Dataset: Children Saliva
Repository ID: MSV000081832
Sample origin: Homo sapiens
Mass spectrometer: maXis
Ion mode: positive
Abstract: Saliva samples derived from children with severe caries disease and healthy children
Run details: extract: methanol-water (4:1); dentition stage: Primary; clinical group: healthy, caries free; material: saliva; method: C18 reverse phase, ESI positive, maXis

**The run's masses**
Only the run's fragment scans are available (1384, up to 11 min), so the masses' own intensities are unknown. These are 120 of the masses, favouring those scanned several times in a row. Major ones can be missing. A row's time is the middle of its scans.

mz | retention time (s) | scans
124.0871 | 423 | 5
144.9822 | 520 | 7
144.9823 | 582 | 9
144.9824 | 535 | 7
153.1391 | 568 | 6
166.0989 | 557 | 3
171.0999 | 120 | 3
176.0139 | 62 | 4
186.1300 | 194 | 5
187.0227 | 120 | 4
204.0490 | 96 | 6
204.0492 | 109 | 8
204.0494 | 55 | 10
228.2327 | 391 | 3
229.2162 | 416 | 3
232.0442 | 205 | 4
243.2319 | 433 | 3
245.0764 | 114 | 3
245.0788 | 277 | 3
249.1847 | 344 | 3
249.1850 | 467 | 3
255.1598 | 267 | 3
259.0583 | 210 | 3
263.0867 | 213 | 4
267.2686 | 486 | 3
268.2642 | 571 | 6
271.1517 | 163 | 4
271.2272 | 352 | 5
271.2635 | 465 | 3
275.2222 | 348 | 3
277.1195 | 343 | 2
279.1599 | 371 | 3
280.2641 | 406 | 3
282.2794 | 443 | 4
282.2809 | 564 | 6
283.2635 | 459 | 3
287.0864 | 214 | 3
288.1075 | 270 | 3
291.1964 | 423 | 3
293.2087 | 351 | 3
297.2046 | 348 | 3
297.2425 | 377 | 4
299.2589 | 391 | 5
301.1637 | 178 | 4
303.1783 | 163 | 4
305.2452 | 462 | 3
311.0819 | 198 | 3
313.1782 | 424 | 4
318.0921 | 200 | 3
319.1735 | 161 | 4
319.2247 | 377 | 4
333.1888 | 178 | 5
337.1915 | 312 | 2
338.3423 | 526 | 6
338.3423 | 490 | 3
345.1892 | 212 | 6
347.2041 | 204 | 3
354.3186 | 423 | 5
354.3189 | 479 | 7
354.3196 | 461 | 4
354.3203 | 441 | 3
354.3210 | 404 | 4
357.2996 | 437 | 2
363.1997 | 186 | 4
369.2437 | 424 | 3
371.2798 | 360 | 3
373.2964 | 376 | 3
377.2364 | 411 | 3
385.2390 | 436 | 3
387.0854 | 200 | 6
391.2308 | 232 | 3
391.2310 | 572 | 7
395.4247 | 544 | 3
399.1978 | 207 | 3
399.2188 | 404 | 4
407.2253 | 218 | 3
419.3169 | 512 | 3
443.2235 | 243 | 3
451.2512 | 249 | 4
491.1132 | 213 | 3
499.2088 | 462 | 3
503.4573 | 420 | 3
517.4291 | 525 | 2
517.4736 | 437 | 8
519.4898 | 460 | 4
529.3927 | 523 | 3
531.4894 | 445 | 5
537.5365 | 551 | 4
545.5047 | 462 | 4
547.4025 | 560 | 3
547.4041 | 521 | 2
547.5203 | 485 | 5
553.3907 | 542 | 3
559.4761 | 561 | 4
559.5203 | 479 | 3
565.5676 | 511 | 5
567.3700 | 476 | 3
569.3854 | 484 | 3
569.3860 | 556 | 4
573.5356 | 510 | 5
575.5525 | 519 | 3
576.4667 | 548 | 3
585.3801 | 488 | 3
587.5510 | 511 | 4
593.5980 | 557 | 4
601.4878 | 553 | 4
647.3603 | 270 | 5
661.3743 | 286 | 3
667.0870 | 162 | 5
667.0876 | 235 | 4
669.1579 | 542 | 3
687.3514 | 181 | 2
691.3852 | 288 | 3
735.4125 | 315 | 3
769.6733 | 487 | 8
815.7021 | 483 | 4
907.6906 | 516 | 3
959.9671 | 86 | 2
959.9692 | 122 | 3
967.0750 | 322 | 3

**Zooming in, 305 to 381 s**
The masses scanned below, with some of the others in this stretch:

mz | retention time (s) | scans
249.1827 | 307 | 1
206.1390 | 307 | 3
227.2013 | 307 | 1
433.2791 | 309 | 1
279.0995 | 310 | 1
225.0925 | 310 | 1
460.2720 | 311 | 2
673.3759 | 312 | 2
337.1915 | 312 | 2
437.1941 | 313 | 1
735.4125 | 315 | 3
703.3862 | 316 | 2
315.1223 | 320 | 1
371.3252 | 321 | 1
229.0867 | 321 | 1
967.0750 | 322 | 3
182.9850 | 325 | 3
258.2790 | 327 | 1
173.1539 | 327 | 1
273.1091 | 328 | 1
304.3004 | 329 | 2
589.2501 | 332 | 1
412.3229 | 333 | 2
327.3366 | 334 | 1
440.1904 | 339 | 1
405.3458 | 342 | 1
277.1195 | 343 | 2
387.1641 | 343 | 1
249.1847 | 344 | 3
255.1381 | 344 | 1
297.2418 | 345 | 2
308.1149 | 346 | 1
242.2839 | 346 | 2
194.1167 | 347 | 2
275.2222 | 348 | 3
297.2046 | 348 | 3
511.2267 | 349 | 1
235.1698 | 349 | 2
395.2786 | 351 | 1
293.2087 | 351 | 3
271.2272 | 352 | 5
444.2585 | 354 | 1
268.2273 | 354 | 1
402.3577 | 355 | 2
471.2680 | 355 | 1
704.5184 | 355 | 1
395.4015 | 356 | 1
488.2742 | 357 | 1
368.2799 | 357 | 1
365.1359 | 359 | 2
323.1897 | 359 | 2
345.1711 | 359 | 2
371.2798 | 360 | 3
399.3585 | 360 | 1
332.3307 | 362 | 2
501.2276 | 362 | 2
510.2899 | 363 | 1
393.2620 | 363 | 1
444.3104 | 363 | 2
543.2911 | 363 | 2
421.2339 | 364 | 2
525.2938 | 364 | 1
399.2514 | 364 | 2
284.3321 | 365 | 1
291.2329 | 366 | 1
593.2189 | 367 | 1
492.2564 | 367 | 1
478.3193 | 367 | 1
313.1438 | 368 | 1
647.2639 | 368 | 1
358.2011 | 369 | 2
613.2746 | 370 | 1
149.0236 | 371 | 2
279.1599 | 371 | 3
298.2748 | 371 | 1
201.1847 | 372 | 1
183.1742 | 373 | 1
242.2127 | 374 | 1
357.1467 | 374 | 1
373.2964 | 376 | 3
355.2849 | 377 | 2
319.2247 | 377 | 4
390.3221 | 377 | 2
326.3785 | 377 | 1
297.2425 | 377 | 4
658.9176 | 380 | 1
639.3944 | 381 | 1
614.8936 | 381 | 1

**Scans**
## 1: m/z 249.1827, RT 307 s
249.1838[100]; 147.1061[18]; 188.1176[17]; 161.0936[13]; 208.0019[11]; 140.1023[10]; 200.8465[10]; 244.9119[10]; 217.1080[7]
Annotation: Ion formula probably C14H26NaO2+. This ion alone may not settle the call.

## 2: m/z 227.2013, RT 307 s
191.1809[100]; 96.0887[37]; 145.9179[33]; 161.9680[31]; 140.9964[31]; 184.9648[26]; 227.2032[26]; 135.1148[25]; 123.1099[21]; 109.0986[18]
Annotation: Ion formula probably C14H27O2+. Much of the strong signal is not assigned to this ion.

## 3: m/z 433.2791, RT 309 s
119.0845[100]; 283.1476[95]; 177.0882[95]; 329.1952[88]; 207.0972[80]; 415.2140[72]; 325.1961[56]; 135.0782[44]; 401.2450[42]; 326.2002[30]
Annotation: No confident match or formula.

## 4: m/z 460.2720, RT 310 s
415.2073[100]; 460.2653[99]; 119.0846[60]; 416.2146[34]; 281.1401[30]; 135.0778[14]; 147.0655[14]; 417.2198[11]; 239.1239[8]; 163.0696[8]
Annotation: Unassigned.

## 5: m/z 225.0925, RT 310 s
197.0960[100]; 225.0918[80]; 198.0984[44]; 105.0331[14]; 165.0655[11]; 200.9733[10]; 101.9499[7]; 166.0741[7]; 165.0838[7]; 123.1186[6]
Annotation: Ion formula probably C15H13O2+. This scan alone may not settle the call.
Assigned peaks: 105.0331 = C7H5O+ loss of C8H8O; 197.0960 = C14H13O+ loss of CO; 225.0918 = precursor

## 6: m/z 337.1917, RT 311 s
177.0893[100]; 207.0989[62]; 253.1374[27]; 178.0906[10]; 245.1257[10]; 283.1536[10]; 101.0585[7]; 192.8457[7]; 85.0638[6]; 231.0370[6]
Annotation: Ion formula probably C21H25N2O2+.

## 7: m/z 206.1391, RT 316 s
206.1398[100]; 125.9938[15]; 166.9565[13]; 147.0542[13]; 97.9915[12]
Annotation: Ion formula probably C9H20NO4+. This scan alone may not settle the call.

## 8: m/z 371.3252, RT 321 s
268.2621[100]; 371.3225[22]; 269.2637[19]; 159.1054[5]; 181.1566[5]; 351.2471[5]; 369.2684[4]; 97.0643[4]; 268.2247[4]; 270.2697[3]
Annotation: Ion formula probably C21H43N2O3+. This scan alone may not settle the call.
Assigned peaks: 268.2621 = C17H34NO+ loss of C4H9NO2; 371.3225 = precursor

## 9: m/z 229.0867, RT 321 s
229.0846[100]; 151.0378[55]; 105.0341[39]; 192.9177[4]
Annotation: Ion C14H13O3+, likely [M+H]+ of C14H12O3; structure open.
Candidates for C14H12O3 [M+H]+, with the chance of each: oxybenzone, COc1ccc(C(=O)c2ccccc2)c(O)c1 (32%); not listed (68%)
Assigned peaks: 105.0341 = C7H5O+ loss of C7H8O2; 151.0378 = C8H7O3+ loss of C6H6; 229.0846 = precursor

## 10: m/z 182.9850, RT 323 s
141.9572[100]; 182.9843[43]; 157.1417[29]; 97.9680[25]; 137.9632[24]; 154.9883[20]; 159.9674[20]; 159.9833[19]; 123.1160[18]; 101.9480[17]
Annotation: Reads as inorganic or metal-containing ion. This scan alone may not settle the call.

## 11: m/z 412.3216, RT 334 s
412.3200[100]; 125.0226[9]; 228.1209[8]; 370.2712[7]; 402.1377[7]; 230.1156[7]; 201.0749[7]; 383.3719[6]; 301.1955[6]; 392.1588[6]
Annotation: Ion formula probably C27H42NO2+.

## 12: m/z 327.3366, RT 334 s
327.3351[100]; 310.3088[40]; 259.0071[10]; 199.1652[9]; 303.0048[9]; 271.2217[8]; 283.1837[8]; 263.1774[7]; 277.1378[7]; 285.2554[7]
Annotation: Ranked ion formulas (unconfirmed): C20H43N2O+, score 0.31. Mass differences fit NH3 to 310.3088.

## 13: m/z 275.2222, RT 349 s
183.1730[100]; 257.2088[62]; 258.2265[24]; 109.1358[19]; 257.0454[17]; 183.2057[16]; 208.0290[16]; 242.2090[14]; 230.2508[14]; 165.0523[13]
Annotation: A weak lead: MG 12:0, C15H30O4, [M+H]+.

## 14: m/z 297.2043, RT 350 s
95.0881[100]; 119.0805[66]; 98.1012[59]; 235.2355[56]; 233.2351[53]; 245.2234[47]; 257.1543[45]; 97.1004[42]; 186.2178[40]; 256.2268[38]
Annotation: Comes out with scan 13, and together they fit one molecule, C15H30O4, as [M+H]+ there and [M+Na]+ here. Without that clue: By mass alone: 119.0805 C4H11N2O2+, 97.1004 C7H13+.

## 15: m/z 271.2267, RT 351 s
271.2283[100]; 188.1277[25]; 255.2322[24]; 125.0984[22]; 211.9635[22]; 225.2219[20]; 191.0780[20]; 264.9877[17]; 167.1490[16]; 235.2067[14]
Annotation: Ion formula probably C16H31O3+. This scan alone may not settle the call.

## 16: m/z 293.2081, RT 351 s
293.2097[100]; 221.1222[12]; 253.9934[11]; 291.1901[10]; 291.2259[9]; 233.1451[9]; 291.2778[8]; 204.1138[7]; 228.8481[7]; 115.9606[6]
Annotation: Ion formula probably C16H30NaO3+. This ion alone may not settle the call.

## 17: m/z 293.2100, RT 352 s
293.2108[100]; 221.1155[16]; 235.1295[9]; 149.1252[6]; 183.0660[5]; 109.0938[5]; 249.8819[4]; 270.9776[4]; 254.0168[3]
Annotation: Ion formula probably C16H30NaO3+. This ion alone may not settle the call.

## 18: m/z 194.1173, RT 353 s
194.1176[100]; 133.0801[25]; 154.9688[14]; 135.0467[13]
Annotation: Ion formula probably C11H16NO2+.

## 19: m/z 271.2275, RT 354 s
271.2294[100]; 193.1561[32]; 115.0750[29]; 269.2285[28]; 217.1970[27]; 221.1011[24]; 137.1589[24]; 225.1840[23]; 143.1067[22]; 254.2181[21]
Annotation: Mass differences fit C2H6O to 225.1840.

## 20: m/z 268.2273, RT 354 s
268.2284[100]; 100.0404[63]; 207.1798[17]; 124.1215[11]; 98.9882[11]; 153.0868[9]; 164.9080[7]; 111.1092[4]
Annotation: Ion formula probably C16H30NO2+.
Assigned peaks: 100.0404 = C4H6NO2+ loss of C12H24; 268.2284 = precursor

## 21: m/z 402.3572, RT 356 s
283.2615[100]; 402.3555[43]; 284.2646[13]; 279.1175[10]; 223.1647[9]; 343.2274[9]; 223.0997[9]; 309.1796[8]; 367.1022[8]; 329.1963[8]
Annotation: [M]+ of C23H48NO4; a weak lead is 2-hexadecanoyloxyethyl-bis(2-hydroxyethyl)-methylazanium, CCCCCCCCCCCCCCCC(=O)OCC[N+](C)(CCO)CCO or something close to it. This scan alone may not settle the call.
Assigned peaks: 283.2615 = C18H35O2+ loss of C5H13NO2; 402.3555 = precursor

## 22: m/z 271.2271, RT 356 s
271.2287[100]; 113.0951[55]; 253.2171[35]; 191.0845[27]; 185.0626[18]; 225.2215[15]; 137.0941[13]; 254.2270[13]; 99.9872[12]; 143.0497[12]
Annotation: Ion formula probably C16H31O3+.

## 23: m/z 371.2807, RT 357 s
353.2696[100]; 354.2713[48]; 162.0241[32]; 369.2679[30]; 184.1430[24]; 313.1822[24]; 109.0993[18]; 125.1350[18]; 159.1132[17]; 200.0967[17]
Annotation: Ion formula probably C21H39O5+. This scan alone may not settle the call. Much of the strong signal is not assigned to this ion.

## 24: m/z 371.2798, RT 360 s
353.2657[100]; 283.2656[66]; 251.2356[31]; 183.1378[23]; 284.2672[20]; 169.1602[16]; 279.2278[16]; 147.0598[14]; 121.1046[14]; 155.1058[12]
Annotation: Ion formula probably C21H39O5+. This scan alone may not settle the call.

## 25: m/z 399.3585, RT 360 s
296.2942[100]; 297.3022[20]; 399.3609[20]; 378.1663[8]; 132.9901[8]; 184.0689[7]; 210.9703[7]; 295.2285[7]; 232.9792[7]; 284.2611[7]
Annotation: Ion C23H47N2O3+, likely [M+H]+ of C23H46N2O3; structure open. Class: Carboxylic acids and derivatives.
Candidates for C23H46N2O3 [M+H]+, with the chance of each: pendecamaine, CCCCCCCCCCCCCCCC(=O)NCCC[N+](C)(C)CC(=O)[O-] (50%); not listed (50%)
Assigned peaks: 296.2942 = C19H38NO+ loss of C4H9NO2; 399.3609 = precursor

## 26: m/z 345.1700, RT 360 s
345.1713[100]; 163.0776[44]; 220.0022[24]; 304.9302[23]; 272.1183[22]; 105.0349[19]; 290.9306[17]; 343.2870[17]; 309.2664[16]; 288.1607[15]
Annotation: Ion formula probably C20H25O5+. Much of the strong signal is not assigned to this ion.

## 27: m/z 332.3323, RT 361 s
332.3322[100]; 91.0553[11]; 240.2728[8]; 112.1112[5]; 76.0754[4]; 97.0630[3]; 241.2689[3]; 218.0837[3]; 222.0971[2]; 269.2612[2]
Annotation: The ion is C23H42N+.

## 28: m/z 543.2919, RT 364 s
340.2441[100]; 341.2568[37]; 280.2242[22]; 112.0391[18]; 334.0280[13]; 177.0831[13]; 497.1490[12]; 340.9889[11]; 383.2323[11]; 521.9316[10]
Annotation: By mass alone: 112.0391 C5H6NO2+.

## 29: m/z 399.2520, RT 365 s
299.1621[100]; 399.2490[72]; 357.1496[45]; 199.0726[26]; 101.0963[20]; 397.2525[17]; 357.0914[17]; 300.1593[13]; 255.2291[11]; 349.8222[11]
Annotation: Tentatively Tri(butoxyethyl)phosphate, CCCCOCCOP(=O)(OCCOCCCC)OCCOCCCC (C18H39O7P, [M+H]+).
Candidates for C18H39O7P [M+H]+, with the chance of each: Tri(butoxyethyl)phosphate, CCCCOCCOP(=O)(OCCOCCCC)OCCOCCCC (69%); tris[1-(2-methylpropoxy)ethyl] phosphate, CC(C)COC(C)OP(=O)(OC(C)OCC(C)C)OC(C)OCC(C)C (6%); not listed (25%)
Assigned peaks: 101.0963 = C6H13O+; 199.0726 = C6H16O5P+; 299.1621 = C12H28O6P+ loss of C6H12O; 399.2490 = precursor

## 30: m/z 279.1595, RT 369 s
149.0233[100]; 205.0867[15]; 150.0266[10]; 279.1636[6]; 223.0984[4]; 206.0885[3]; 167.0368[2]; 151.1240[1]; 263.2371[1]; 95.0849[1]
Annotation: [M+H]+ of C16H22O4; a weak lead is Dibutyl phthalate, CCCCOC(=O)c1ccccc1C(=O)OCCCC or something close to it.
Assigned peaks: 149.0233 = C8H5O3+ loss of C8H18O; 205.0867 = C12H13O3+ loss of C4H10O

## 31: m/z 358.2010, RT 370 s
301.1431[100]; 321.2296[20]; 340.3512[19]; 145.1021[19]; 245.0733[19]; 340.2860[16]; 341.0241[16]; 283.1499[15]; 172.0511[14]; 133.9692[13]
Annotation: Ion formula probably C21H28NO4+. This scan alone may not settle the call.

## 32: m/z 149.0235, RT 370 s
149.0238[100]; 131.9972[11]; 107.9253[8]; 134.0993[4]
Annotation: Ion formula probably C8H5O3+. This scan alone may not settle the call.

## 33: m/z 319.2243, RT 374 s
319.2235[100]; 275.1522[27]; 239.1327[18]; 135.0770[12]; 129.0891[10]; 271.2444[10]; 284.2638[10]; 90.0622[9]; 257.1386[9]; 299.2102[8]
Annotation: Ion formula probably C18H32NaO3+. This ion alone may not settle the call.

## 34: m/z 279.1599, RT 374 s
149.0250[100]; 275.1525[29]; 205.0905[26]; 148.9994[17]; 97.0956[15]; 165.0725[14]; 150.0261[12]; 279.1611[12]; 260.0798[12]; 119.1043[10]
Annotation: The ion is C16H23O4+. Much of the strong signal is not assigned to this ion.

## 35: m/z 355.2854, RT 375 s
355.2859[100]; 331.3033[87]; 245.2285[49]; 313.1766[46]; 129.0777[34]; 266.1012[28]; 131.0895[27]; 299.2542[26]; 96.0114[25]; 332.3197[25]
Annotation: Ion formula probably C21H39O4+. This scan alone may not settle the call. Much of the strong signal is not assigned to this ion.

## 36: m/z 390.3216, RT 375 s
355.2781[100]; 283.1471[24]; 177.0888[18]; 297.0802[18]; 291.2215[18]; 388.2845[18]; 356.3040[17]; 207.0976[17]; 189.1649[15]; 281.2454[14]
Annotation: Ion formula probably C21H44NO5+. Much of the strong signal is not assigned to this ion.

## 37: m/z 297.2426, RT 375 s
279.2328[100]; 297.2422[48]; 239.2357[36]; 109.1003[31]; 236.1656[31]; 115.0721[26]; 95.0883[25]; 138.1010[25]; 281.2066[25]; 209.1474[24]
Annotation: Ion C18H33O3+, likely [M+H]+ of C18H32O3; structure open.

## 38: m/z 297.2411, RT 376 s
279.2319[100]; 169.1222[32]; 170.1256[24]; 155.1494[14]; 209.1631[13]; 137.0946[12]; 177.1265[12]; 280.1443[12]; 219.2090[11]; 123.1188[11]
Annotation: Ion C18H33O3+, likely [M+H]+ of C18H32O3; structure open. This scan alone may not settle the call.
Assigned peaks: 169.1222 = C10H17O2+ loss of C8H16O; 219.2090 = C16H27+ loss of C2H6O3; 279.2319 = C18H31O2+ loss of H2O

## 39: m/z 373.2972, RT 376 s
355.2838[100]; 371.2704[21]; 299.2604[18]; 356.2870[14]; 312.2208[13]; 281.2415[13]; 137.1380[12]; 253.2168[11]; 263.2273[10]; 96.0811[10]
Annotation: Ion C21H41O5+, likely [M+H]+ of C21H40O5; structure open. This scan alone may not settle the call.
Assigned peaks: 253.2168 = C16H29O2+ loss of C5H12O3; 355.2838 = C21H39O4+ loss of H2O

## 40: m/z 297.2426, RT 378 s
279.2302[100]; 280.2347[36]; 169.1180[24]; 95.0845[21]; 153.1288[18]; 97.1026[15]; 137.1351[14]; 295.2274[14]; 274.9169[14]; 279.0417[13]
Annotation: The ion is C18H33O3+.

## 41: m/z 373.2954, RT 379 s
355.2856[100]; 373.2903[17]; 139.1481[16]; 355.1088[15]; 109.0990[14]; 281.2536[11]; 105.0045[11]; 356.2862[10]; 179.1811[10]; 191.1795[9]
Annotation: Ion formula probably C21H41O5+.
Assigned peaks: 139.1481 = C10H19+; 191.1795 = C14H23+; 355.2856 = C21H39O4+ loss of H2O; 373.2903 = precursor

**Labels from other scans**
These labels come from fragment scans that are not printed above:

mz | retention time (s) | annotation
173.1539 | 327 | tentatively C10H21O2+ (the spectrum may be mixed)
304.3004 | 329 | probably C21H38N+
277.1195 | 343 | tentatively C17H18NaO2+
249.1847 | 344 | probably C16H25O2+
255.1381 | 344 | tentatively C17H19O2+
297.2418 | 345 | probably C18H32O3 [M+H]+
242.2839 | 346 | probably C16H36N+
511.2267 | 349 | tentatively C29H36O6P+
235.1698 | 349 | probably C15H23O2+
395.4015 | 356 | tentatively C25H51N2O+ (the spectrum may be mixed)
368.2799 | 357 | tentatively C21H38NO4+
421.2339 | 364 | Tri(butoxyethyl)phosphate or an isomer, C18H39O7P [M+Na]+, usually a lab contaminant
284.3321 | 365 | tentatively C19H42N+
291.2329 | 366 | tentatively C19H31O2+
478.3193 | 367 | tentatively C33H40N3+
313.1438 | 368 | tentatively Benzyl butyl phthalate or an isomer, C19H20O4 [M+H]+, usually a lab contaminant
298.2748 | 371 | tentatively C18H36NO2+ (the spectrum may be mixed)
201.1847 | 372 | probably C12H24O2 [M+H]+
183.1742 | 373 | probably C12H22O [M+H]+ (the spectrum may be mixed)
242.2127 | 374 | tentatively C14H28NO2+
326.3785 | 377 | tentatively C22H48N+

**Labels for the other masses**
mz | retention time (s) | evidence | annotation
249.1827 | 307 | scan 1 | tentatively C14H26NaO2+
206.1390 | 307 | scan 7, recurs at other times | tentatively C9H20NO4+ (perhaps background, or a peak's tail)
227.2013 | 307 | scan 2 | tentatively C14H27O2+ (the spectrum may be mixed)
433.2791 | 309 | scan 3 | unknown
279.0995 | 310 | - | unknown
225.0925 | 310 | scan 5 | tentatively C15H13O2+
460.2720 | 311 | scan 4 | unknown
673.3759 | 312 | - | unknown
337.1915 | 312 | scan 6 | tentatively C21H25N2O2+
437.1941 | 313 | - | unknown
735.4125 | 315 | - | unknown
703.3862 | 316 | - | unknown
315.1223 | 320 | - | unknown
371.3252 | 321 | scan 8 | tentatively C21H43N2O3+
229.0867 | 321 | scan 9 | probably C14H12O3 [M+H]+
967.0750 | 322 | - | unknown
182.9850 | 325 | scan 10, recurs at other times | probably an inorganic or metal-containing ion (perhaps background, or a peak's tail)
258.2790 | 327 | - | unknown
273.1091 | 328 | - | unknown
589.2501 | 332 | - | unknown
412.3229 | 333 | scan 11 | tentatively C27H42NO2+
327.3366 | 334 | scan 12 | unknown
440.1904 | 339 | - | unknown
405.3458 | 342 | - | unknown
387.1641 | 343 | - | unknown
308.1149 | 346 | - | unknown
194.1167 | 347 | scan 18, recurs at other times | tentatively C11H16NO2+ (perhaps background, or a peak's tail)
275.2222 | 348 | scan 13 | tentatively MG 12:0, C15H30O4 [M+H]+
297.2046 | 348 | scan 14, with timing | probably [M+Na]+ of the molecule that gives 275.2222 (tentatively MG 12:0)
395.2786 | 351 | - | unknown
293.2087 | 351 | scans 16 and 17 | tentatively C16H30NaO3+
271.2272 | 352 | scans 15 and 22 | tentatively C16H31O3+
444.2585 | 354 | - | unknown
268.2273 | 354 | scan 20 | tentatively C16H30NO2+
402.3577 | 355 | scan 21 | tentatively 2-hexadecanoyloxyethyl-bis(2-hydroxyethyl)-methylazanium or an isomer, C23H48NO4 [M]+, usually a lab contaminant
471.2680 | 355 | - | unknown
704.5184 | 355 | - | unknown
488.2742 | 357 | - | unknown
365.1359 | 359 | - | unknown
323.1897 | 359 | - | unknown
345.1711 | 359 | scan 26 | tentatively C20H25O5+ (the spectrum may be mixed)
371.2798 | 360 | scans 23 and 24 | tentatively C21H39O5+ (the spectrum may be mixed)
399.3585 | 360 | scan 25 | probably C23H46N2O3 [M+H]+
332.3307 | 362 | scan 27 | probably C23H42N+
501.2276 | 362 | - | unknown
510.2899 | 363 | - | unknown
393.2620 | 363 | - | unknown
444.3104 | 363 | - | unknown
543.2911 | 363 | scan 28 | unknown
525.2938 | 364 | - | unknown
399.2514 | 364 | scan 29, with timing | probably [M+H]+ of the molecule that gives 421.2339 (Tri(butoxyethyl)phosphate or an isomer), usually a lab contaminant
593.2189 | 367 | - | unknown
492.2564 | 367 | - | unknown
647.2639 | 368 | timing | probably [2M+Na]+ of the molecule that gives 313.1438 (tentatively Benzyl butyl phthalate or an isomer), usually a lab contaminant
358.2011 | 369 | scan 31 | tentatively C21H28NO4+
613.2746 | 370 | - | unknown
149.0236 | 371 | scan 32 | tentatively C8H5O3+
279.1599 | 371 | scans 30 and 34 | tentatively Dibutyl phthalate or an isomer, C16H22O4 [M+H]+, usually a lab contaminant
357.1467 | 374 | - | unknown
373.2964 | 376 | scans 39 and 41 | probably C21H40O5 [M+H]+
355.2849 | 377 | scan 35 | tentatively C21H39O4+ (the spectrum may be mixed)
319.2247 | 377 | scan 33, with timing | probably [M+Na]+ of the molecule that gives 297.2425 (C18H32O3)
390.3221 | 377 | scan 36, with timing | probably [M+NH4]+ of the molecule that gives 373.2964 (C21H40O5)
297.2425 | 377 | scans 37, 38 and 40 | probably C18H32O3 [M+H]+
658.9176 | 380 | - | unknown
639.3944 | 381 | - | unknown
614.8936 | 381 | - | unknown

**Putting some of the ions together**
- At 348 s, 2 masses probably come from one molecule, tentatively MG 12:0 (C15H30O4): 275.2222 [M+H]+ and 297.2046 [M+Na]+.
- At 364 s, 2 masses probably come from one molecule, Tri(butoxyethyl)phosphate or an isomer (C18H39O7P), usually a lab contaminant: 421.2339 [M+Na]+ and 399.2514 [M+H]+.
- At 368 s, 2 masses probably come from one molecule, tentatively Benzyl butyl phthalate or an isomer (C19H20O4), usually a lab contaminant: 313.1438 [M+H]+ and 647.2639 [2M+Na]+.
- At 376 s, 2 masses probably come from one molecule, C21H40O5: 373.2964 [M+H]+ and 390.3221 [M+NH4]+.
- At 377 s, 2 masses probably come from one molecule, C18H32O3: 297.2425 [M+H]+ and 319.2247 [M+Na]+.